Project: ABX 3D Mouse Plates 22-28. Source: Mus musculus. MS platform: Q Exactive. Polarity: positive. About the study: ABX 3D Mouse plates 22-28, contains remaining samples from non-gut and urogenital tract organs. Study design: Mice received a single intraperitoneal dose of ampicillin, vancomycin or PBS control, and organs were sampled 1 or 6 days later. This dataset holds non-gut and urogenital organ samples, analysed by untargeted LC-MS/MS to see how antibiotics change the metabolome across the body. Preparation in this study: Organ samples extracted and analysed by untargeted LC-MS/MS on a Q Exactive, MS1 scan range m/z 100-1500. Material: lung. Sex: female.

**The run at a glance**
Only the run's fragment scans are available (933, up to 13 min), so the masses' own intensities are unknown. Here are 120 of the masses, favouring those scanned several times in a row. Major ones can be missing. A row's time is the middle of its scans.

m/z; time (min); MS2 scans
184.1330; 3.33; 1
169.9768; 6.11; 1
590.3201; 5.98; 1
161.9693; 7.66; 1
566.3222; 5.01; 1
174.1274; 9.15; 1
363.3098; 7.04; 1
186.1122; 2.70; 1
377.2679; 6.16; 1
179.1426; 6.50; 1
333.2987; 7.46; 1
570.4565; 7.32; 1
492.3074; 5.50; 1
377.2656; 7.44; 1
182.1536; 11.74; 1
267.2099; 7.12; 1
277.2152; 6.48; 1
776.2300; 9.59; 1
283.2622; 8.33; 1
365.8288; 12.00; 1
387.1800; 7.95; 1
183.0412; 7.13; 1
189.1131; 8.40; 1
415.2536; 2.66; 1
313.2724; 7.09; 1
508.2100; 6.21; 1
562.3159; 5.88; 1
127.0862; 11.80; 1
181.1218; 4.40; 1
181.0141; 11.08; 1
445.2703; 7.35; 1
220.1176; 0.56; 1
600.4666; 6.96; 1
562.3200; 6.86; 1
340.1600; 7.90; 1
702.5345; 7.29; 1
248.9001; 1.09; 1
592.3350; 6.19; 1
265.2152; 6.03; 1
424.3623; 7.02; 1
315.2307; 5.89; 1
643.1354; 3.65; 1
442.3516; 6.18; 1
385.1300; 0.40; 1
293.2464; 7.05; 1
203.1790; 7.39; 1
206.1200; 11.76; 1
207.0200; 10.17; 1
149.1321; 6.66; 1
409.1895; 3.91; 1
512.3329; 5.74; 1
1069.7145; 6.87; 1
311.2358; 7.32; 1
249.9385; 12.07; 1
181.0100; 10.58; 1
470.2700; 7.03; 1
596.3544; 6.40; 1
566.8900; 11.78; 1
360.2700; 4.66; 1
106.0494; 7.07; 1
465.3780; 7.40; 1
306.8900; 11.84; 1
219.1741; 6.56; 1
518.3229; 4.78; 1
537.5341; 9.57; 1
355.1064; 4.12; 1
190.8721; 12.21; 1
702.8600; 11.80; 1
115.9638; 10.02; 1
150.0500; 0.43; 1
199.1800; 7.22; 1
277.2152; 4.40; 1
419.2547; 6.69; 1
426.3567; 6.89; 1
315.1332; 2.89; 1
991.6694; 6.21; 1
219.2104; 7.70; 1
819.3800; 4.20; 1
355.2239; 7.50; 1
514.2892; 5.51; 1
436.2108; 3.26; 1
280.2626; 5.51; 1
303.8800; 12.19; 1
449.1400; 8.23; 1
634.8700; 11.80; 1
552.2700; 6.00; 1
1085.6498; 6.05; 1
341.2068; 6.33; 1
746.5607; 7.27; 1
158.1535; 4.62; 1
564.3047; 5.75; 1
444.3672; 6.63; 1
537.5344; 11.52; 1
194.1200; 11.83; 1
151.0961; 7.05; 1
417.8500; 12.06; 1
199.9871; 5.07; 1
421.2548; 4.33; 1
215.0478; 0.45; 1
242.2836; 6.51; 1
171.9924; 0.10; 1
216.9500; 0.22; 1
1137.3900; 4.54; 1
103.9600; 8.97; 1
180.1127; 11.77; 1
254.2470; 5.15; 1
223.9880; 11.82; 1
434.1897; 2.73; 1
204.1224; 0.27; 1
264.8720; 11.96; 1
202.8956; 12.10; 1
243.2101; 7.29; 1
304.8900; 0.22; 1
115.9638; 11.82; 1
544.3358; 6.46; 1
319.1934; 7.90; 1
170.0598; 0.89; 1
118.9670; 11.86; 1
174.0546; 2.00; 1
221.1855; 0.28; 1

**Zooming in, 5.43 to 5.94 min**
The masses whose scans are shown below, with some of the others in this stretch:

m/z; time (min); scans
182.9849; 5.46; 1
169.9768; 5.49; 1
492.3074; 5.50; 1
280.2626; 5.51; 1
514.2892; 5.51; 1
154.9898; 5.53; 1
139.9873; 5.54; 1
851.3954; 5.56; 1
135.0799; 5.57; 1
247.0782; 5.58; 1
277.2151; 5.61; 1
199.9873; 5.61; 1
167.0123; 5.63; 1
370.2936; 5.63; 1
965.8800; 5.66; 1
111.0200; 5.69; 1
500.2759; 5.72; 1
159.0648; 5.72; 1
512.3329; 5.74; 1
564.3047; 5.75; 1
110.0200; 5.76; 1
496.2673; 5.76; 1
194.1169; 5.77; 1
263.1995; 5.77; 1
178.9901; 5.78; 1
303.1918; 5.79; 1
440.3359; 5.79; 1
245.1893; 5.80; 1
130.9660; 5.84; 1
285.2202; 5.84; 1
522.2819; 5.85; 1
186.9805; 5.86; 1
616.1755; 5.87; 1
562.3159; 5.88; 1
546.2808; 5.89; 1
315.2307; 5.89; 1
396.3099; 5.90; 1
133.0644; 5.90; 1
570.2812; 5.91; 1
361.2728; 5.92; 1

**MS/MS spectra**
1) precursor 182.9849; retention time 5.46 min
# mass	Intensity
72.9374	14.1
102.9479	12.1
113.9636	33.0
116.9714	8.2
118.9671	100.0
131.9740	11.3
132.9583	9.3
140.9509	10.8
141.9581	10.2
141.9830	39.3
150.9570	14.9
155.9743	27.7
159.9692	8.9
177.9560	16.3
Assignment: Reads as inorganic or metal-containing ion. (p = 0.80)

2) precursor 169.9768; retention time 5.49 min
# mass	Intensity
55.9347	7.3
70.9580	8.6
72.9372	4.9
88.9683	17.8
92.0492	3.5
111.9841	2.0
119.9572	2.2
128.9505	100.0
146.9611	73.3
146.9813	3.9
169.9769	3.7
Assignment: Reads as inorganic or metal-containing ion. (p = 0.80)

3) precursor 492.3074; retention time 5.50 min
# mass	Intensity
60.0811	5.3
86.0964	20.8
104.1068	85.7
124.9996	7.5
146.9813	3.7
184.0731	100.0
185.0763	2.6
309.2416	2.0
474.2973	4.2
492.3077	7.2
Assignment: A weak lead: LPC 16:2, C24H46NO7P, [M+H]+. (p = 0.67).
Annotated peaks:
- 492.3077 C24H47NO7P+ precursor
- 474.2973 C24H45NO6P+ loss of H2O
- 184.0731 C5H15NO4P+
- 124.9996 C2H6O4P+
- 104.1068 C5H14NO+
- 86.0964 C5H12N+
- 60.0811 C3H10N+

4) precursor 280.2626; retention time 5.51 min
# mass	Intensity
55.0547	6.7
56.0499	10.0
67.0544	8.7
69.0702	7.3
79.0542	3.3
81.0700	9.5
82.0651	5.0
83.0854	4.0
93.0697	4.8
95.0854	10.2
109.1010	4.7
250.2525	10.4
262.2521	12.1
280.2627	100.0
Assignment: A weak lead: SPB 18:2;O2, C18H35NO2, [M+H-H2O]+. (p = 0.67).
Annotated peaks:
- 280.2627 C18H34NO+ precursor
- 262.2521 C18H32N+ loss of H2O
- 250.2525 C17H32N+ loss of CH2O
- 109.1010 C8H13+ loss of C10H21NO
- 95.0854 C7H11+ loss of C11H23NO
- 93.0697 C7H9+ loss of C11H25NO
- 83.0854 C6H11+ loss of C12H23NO
- 82.0651 C5H8N+ loss of C13H26O
- 81.0700 C6H9+ loss of C12H25NO
- 79.0542 C6H7+
- 69.0702 C5H9+
- 67.0544 C5H7+
- 56.0499 C3H6N+
- 55.0547 C4H7+

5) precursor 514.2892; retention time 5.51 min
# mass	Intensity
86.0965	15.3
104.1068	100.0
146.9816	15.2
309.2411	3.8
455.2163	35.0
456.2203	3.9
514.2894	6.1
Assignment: Appears at about the same time as scan 3, and the two masses fit one molecule, C24H46NO7P, as [M+H]+ there and [M+Na]+ here. [M+Na]+ of LPC 16:2, C24H46NO7P. (p = 0.99).
Annotated peaks:
- 514.2894 C24H46NNaO7P+ precursor
- 455.2163 C21H37NaO7P+ loss of C3H9N
- 146.9816 C2H5NaO4P+
- 104.1068 C5H14NO+
- 86.0965 C5H12N+

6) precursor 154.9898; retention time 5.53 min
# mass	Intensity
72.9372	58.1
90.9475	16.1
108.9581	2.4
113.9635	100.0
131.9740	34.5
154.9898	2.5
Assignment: Reads as inorganic or metal-containing ion. (p = 0.80)

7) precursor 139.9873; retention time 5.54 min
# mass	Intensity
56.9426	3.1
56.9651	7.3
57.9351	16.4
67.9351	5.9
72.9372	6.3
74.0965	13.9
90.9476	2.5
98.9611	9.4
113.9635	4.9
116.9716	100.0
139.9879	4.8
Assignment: Reads as inorganic or metal-containing ion. (p = 0.80)

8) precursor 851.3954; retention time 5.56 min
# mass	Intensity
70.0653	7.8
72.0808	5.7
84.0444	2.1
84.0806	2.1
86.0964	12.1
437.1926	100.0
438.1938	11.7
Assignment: By mass alone: 86.0964 C5H12N+, 72.0808 C4H10N+, 70.0653 C4H8N+.

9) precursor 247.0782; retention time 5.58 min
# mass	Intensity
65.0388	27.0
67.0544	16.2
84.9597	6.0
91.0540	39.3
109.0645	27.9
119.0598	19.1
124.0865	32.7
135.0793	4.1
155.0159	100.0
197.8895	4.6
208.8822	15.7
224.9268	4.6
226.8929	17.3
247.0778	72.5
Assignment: [M+H]+ of C14H14O2S, probably 1-methyl-4-(4-methylphenyl)sulfonylbenzene, Cc1ccc(S(=O)(=O)c2ccc(C)cc2)cc1. (p = 0.75). Class: Benzene and substituted derivatives.
Structure candidates for C14H14O2S [M+H]+, most likely first:
- 1-methyl-4-(4-methylphenyl)sulfonylbenzene, Cc1ccc(S(=O)(=O)c2ccc(C)cc2)cc1 0.75
- other 0.25
Annotated peaks:
- 247.0778 C14H15O2S+ precursor
- 155.0159 C7H7O2S+ (piece *S(=O)(=O)c1ccc(C)cc1)
- 135.0793 C9H11O+ loss of C5H4OS
- 109.0645 C7H9O+ loss of C7H6OS
- 91.0540 C7H7+ (piece *c1ccc(C)cc1)
- 67.0544 C5H7+ loss of C9H8O2S
- 65.0388 C5H5+ loss of C9H10O2S

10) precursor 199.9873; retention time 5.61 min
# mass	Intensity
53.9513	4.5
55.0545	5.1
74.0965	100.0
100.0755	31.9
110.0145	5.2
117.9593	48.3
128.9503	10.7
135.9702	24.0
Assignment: Reads as inorganic or metal-containing ion. (p = 0.80)

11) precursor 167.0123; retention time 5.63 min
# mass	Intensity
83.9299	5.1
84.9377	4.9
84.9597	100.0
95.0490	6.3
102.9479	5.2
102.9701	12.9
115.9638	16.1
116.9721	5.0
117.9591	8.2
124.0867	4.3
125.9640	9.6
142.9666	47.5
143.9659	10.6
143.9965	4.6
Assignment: Reads as inorganic or metal-containing ion. (p = 0.80)

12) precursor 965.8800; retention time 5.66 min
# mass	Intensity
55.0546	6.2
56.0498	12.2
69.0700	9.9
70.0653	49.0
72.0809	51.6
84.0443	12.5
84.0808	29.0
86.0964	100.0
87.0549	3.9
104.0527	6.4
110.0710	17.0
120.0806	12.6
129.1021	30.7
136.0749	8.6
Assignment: By mass alone: 129.1021 C6H13N2O+, 120.0806 C8H10N+, 110.0710 C5H8N3+, 86.0964 C5H12N+, 84.0808 C5H10N+, 84.0443 C4H6NO+, 72.0809 C4H10N+, 70.0653 C4H8N+, 69.0700 C5H9+, 56.0498 C3H6N+, 55.0546 C4H7+.

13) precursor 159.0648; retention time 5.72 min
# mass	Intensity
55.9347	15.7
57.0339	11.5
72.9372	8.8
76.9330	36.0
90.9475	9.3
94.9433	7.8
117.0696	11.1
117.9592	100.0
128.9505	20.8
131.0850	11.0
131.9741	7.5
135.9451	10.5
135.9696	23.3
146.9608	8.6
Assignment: Ion C7H11O4+, likely [M+H]+ of C7H10O4; structure open. Some main peaks are unassigned, so the spectrum may be mixed.

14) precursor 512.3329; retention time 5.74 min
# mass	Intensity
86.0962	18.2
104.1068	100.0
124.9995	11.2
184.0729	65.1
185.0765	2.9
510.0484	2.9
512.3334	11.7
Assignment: A weak lead: LPC 16:0;O, C24H50NO8P, [M+H]+. (p = 0.99).
Annotated peaks:
- 512.3334 C24H51NO8P+ precursor
- 184.0729 C5H15NO4P+
- 124.9995 C2H6O4P+
- 104.1068 C5H14NO+
- 86.0962 C5H12N+

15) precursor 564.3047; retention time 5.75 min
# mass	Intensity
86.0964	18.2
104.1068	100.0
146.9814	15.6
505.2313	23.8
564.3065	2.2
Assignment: A weak lead: LPC 20:5, C28H48NO7P, [M+Na]+. (p = 0.51).
Annotated peaks:
- 564.3065 C28H48NNaO7P+ precursor
- 505.2313 C25H39NaO7P+ loss of C3H9N
- 146.9814 C2H5NaO4P+
- 104.1068 C5H14NO+
- 86.0964 C5H12N+

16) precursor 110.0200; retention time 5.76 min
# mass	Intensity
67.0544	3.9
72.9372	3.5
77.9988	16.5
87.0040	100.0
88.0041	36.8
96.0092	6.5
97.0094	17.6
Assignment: Reads as inorganic or metal-containing ion. (p = 0.91)

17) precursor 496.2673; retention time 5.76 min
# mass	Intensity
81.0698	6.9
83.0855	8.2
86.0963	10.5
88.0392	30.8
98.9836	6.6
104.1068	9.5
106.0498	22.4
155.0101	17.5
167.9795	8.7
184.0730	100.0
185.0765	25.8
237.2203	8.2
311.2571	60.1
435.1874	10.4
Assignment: A weak lead: LPS 16:1, C22H42NO9P, [M+H]+. (p = 0.56).
Annotated peaks:
- 311.2571 C19H35O3+ loss of C3H8NO6P
- 237.2203 C16H29O+
- 184.0730 C5H15NO4P+
- 155.0101 C3H8O5P+
- 106.0498 C3H8NO3+
- 104.1068 C5H14NO+
- 98.9836 H4O4P+
- 88.0392 C3H6NO2+
- 86.0963 C5H12N+
- 83.0855 C6H11+
- 81.0698 C6H9+

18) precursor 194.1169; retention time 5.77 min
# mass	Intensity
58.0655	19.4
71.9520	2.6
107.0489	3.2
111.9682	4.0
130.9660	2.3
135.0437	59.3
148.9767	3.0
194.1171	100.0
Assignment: Tentatively (4-carboxyphenyl)methyl-trimethylazanium, C[N+](C)(C)Cc1ccc(C(=O)O)cc1 (C11H16NO2, [M]+). (p = 0.58).
Structure candidates for C11H16NO2 [M]+, most likely first:
- (4-carboxyphenyl)methyl-trimethylazanium, C[N+](C)(C)Cc1ccc(C(=O)O)cc1 0.58
- (3-carboxyphenyl)methyl-trimethylazanium, C[N+](C)(C)Cc1cccc(C(=O)O)c1 0.06
- other 0.36
Annotated peaks:
- 194.1171 C11H16NO2+ precursor
- 135.0437 C8H7O2+ loss of C3H9N
- 107.0489 C7H7O+ loss of C4H9NO
- 58.0655 C3H8N+ loss of C8H8O2

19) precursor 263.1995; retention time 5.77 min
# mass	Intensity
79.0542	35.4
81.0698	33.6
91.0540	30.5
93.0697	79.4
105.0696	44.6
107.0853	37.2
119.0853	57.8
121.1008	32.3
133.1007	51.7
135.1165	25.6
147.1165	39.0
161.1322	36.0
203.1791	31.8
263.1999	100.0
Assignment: The ion is C17H27O2+. (p = 1.00).
Annotated peaks:
- 263.1999 C17H27O2+ precursor
- 203.1791 C15H23+ loss of C2H4O2
- 161.1322 C12H17+ loss of C5H10O2
- 147.1165 C11H15+ loss of C6H12O2
- 135.1165 C10H15+ loss of C7H12O2
- 133.1007 C10H13+ loss of C7H14O2
- 121.1008 C9H13+ loss of C8H14O2
- 119.0853 C9H11+ loss of C8H16O2
- 107.0853 C8H11+ loss of C9H16O2
- 105.0696 C8H9+ loss of C9H18O2
- 93.0697 C7H9+ loss of C10H18O2
- 91.0540 C7H7+ loss of C10H20O2
- 81.0698 C6H9+ loss of C11H18O2
- 79.0542 C6H7+ loss of C11H20O2

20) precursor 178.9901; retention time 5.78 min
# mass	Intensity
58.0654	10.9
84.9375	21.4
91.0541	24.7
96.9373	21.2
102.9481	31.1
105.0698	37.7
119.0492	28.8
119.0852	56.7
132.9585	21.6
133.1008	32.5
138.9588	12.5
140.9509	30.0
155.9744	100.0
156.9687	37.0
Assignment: Reads as inorganic or metal-containing ion. (p = 0.80)

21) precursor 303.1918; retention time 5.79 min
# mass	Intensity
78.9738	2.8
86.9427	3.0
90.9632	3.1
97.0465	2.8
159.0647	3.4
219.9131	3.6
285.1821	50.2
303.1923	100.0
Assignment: Ion formula probably C17H28NaO3+. (p = 0.50).
Annotated peaks:
- 303.1923 C17H28NaO3+ precursor
- 285.1821 C17H26NaO2+ loss of H2O

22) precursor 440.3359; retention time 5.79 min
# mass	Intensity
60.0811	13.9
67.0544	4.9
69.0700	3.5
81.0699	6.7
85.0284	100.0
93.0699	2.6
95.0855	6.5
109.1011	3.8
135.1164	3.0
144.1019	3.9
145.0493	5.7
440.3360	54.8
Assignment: Fragments are those of a acylcarnitine. Mass fits CAR 18:2;O, C25H45NO5, as [M+H]+.
Annotated peaks:
- 440.3360 C25H46NO5+ precursor
- 145.0493 C6H9O4+
- 95.0855 C7H11+
- 85.0284 C4H5O2+
- 81.0699 C6H9+
- 67.0544 C5H7+
- 60.0811 C3H10N+

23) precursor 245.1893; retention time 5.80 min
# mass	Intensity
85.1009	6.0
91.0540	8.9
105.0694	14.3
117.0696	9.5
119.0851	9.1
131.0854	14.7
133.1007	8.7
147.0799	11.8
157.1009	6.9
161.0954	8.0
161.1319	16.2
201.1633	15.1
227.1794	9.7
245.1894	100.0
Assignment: The ion is C17H25O+. (p = 1.00).
Annotated peaks:
- 245.1894 C17H25O+ precursor
- 227.1794 C17H23+ loss of H2O
- 201.1633 C15H21+ loss of C2H4O
- 161.1319 C12H17+ loss of C5H8O
- 161.0954 C11H13O+ loss of C6H12
- 157.1009 C12H13+ loss of C5H12O
- 147.0799 C10H11O+ loss of C7H14
- 133.1007 C10H13+ loss of C7H12O
- 131.0854 C10H11+ loss of C7H14O
- 119.0851 C9H11+ loss of C8H14O
- 117.0696 C9H9+ loss of C8H16O
- 105.0694 C8H9+ loss of C9H16O
- 91.0540 C7H7+ loss of C10H18O
- 85.1009 C6H13+ loss of C11H12O

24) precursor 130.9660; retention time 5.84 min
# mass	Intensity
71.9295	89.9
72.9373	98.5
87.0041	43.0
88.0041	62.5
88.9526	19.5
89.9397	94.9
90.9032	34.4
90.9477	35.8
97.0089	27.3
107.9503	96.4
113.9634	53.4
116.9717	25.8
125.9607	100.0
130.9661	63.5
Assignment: Reads as iron adduct ion (FeC2H5NO2+). (p = 0.97)

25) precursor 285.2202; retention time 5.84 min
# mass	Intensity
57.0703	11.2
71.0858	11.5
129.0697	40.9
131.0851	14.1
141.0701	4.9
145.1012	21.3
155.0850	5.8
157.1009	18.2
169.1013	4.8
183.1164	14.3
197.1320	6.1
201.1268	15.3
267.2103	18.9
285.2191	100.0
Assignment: The ion is C20H29O+. (p = 1.00).
Annotated peaks:
- 285.2191 C20H29O+ precursor
- 267.2103 C20H27+ loss of H2O
- 201.1268 C14H17O+ loss of C6H12
- 197.1320 C15H17+ loss of C5H12O
- 183.1164 C14H15+ loss of C6H14O
- 169.1013 C13H13+ loss of C7H16O
- 157.1009 C12H13+ loss of C8H16O
- 155.0850 C12H11+ loss of C8H18O
- 145.1012 C11H13+ loss of C9H16O
- 141.0701 C11H9+ loss of C9H20O
- 131.0851 C10H11+ loss of C10H18O
- 129.0697 C10H9+ loss of C10H20O
- 71.0858 C5H11+
- 57.0703 C4H9+

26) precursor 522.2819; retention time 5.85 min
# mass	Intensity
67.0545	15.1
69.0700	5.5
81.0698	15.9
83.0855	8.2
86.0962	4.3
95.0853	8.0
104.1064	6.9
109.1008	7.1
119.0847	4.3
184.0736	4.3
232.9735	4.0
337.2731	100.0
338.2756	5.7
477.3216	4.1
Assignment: The ion is C24H45NO9P+. (p = 0.96). Class: Glycerophospholipids.
Annotated peaks:
- 337.2731 C21H37O3+ loss of C3H8NO6P
- 184.0736 C5H15NO4P+
- 119.0847 C9H11+
- 109.1008 C8H13+
- 104.1064 C5H14NO+
- 95.0853 C7H11+
- 86.0962 C5H12N+
- 83.0855 C6H11+
- 81.0698 C6H9+
- 69.0700 C5H9+
- 67.0545 C5H7+

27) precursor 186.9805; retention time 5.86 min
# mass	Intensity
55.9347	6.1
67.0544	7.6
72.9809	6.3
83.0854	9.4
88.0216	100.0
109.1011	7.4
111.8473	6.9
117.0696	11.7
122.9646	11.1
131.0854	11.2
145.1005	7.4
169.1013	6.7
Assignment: Reads as inorganic or metal-containing ion. A better scan would help confirm this. (p = 0.78)

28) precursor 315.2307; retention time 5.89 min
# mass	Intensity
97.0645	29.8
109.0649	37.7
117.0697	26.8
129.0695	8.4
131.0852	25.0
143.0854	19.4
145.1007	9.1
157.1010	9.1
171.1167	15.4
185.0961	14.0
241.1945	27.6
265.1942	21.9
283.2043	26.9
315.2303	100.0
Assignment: The ion is C21H31O2+. (p = 1.00).
Annotated peaks:
- 315.2303 C21H31O2+ precursor
- 283.2043 C20H27O+ loss of CH4O
- 265.1942 C20H25+
- 241.1945 C18H25+ loss of C3H6O2
- 185.0961 C13H13O+ loss of C8H18O
- 171.1167 C13H15+ loss of C8H16O2
- 157.1010 C12H13+ loss of C9H18O2
- 145.1007 C11H13+ loss of C10H18O2
- 143.0854 C11H11+ loss of C10H20O2
- 131.0852 C10H11+ loss of C11H20O2
- 129.0695 C10H9+ loss of C11H22O2
- 117.0697 C9H9+ loss of C12H22O2
- 109.0649 C7H9O+
- 97.0645 C6H9O+

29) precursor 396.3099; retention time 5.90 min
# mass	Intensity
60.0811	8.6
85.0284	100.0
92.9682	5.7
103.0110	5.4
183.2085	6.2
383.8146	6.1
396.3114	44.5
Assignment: The ion is C23H42NO4+. (p = 0.98). Class: Fatty Acyls.
Annotated peaks:
- 396.3114 C23H42NO4+ precursor
- 85.0284 C4H5O2+
- 60.0811 C3H10N+

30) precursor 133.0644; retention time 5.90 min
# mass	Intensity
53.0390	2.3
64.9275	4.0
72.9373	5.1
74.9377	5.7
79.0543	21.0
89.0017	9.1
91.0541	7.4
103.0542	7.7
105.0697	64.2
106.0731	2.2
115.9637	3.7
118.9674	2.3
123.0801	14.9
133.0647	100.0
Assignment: The ion is C9H9O+. (p = 1.00). Class: Benzene and substituted derivatives.
Annotated peaks:
- 133.0647 C9H9O+ precursor
- 105.0697 C8H9+ loss of CO
- 103.0542 C8H7+ loss of CH2O
- 91.0541 C7H7+ loss of C2H2O
- 79.0543 C6H7+ loss of C3H2O

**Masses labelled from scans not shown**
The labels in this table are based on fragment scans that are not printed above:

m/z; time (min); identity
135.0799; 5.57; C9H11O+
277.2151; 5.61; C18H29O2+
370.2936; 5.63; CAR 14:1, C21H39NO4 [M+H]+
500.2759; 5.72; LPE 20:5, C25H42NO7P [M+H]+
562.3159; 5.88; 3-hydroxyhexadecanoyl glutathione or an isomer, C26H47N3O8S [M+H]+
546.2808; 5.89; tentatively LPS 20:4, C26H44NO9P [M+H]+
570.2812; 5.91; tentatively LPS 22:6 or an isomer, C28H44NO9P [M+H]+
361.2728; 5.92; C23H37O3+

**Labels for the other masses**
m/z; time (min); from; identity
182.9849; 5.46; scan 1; probably an inorganic or metal-containing ion
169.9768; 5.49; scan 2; probably an inorganic or metal-containing ion
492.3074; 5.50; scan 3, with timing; probably [M+H]+ of the molecule that gives 514.2892 (LPC 16:2)
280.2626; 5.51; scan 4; tentatively SPB 18:2;O2, C18H35NO2 [M+H-H2O]+
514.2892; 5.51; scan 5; LPC 16:2, C24H46NO7P [M+Na]+
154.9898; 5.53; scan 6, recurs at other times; probably an inorganic or metal-containing ion (perhaps background, or a peak's tail)
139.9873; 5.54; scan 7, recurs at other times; probably an inorganic or metal-containing ion (perhaps background, or a peak's tail)
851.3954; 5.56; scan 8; unknown
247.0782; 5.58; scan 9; likely 1-methyl-4-(4-methylphenyl)sulfonylbenzene, C14H14O2S [M+H]+, usually a lab contaminant
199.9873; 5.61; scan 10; probably an inorganic or metal-containing ion
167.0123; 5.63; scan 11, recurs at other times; probably an inorganic or metal-containing ion (perhaps background, or a peak's tail)
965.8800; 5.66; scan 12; unknown
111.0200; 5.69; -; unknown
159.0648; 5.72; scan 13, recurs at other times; probably C7H10O4 [M+H]+ (the spectrum may be mixed) (perhaps background, or a peak's tail)
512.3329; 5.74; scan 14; tentatively LPC 16:0;O, C24H50NO8P [M+H]+
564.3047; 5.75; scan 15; tentatively LPC 20:5, C28H48NO7P [M+Na]+
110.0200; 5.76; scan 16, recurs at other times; probably an inorganic or metal-containing ion (perhaps background, or a peak's tail)
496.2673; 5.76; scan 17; tentatively LPS 16:1, C22H42NO9P [M+H]+
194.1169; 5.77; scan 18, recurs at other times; tentatively (4-carboxyphenyl)methyl-trimethylazanium, C11H16NO2 [M]+, usually a lab contaminant (perhaps background, or a peak's tail)
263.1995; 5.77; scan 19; C17H27O2+
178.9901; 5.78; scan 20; probably an inorganic or metal-containing ion
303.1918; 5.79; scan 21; tentatively C17H28NaO3+
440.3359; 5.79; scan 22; CAR 18:2;O, C25H45NO5 [M+H]+
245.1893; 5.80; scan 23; C17H25O+
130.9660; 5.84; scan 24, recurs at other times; probably an iron adduct ion (perhaps background, or a peak's tail)
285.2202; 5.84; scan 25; C20H29O+
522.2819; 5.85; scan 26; C24H45NO9P+
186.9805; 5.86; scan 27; probably an inorganic or metal-containing ion
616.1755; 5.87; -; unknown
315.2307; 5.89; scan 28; C21H31O2+
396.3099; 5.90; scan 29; C23H42NO4+
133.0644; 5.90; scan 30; C9H9O+

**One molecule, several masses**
- At 5.51 min, 2 masses probably come from one molecule, LPC 16:2 (C24H46NO7P): 514.2892 [M+Na]+ and 492.3074 [M+H]+.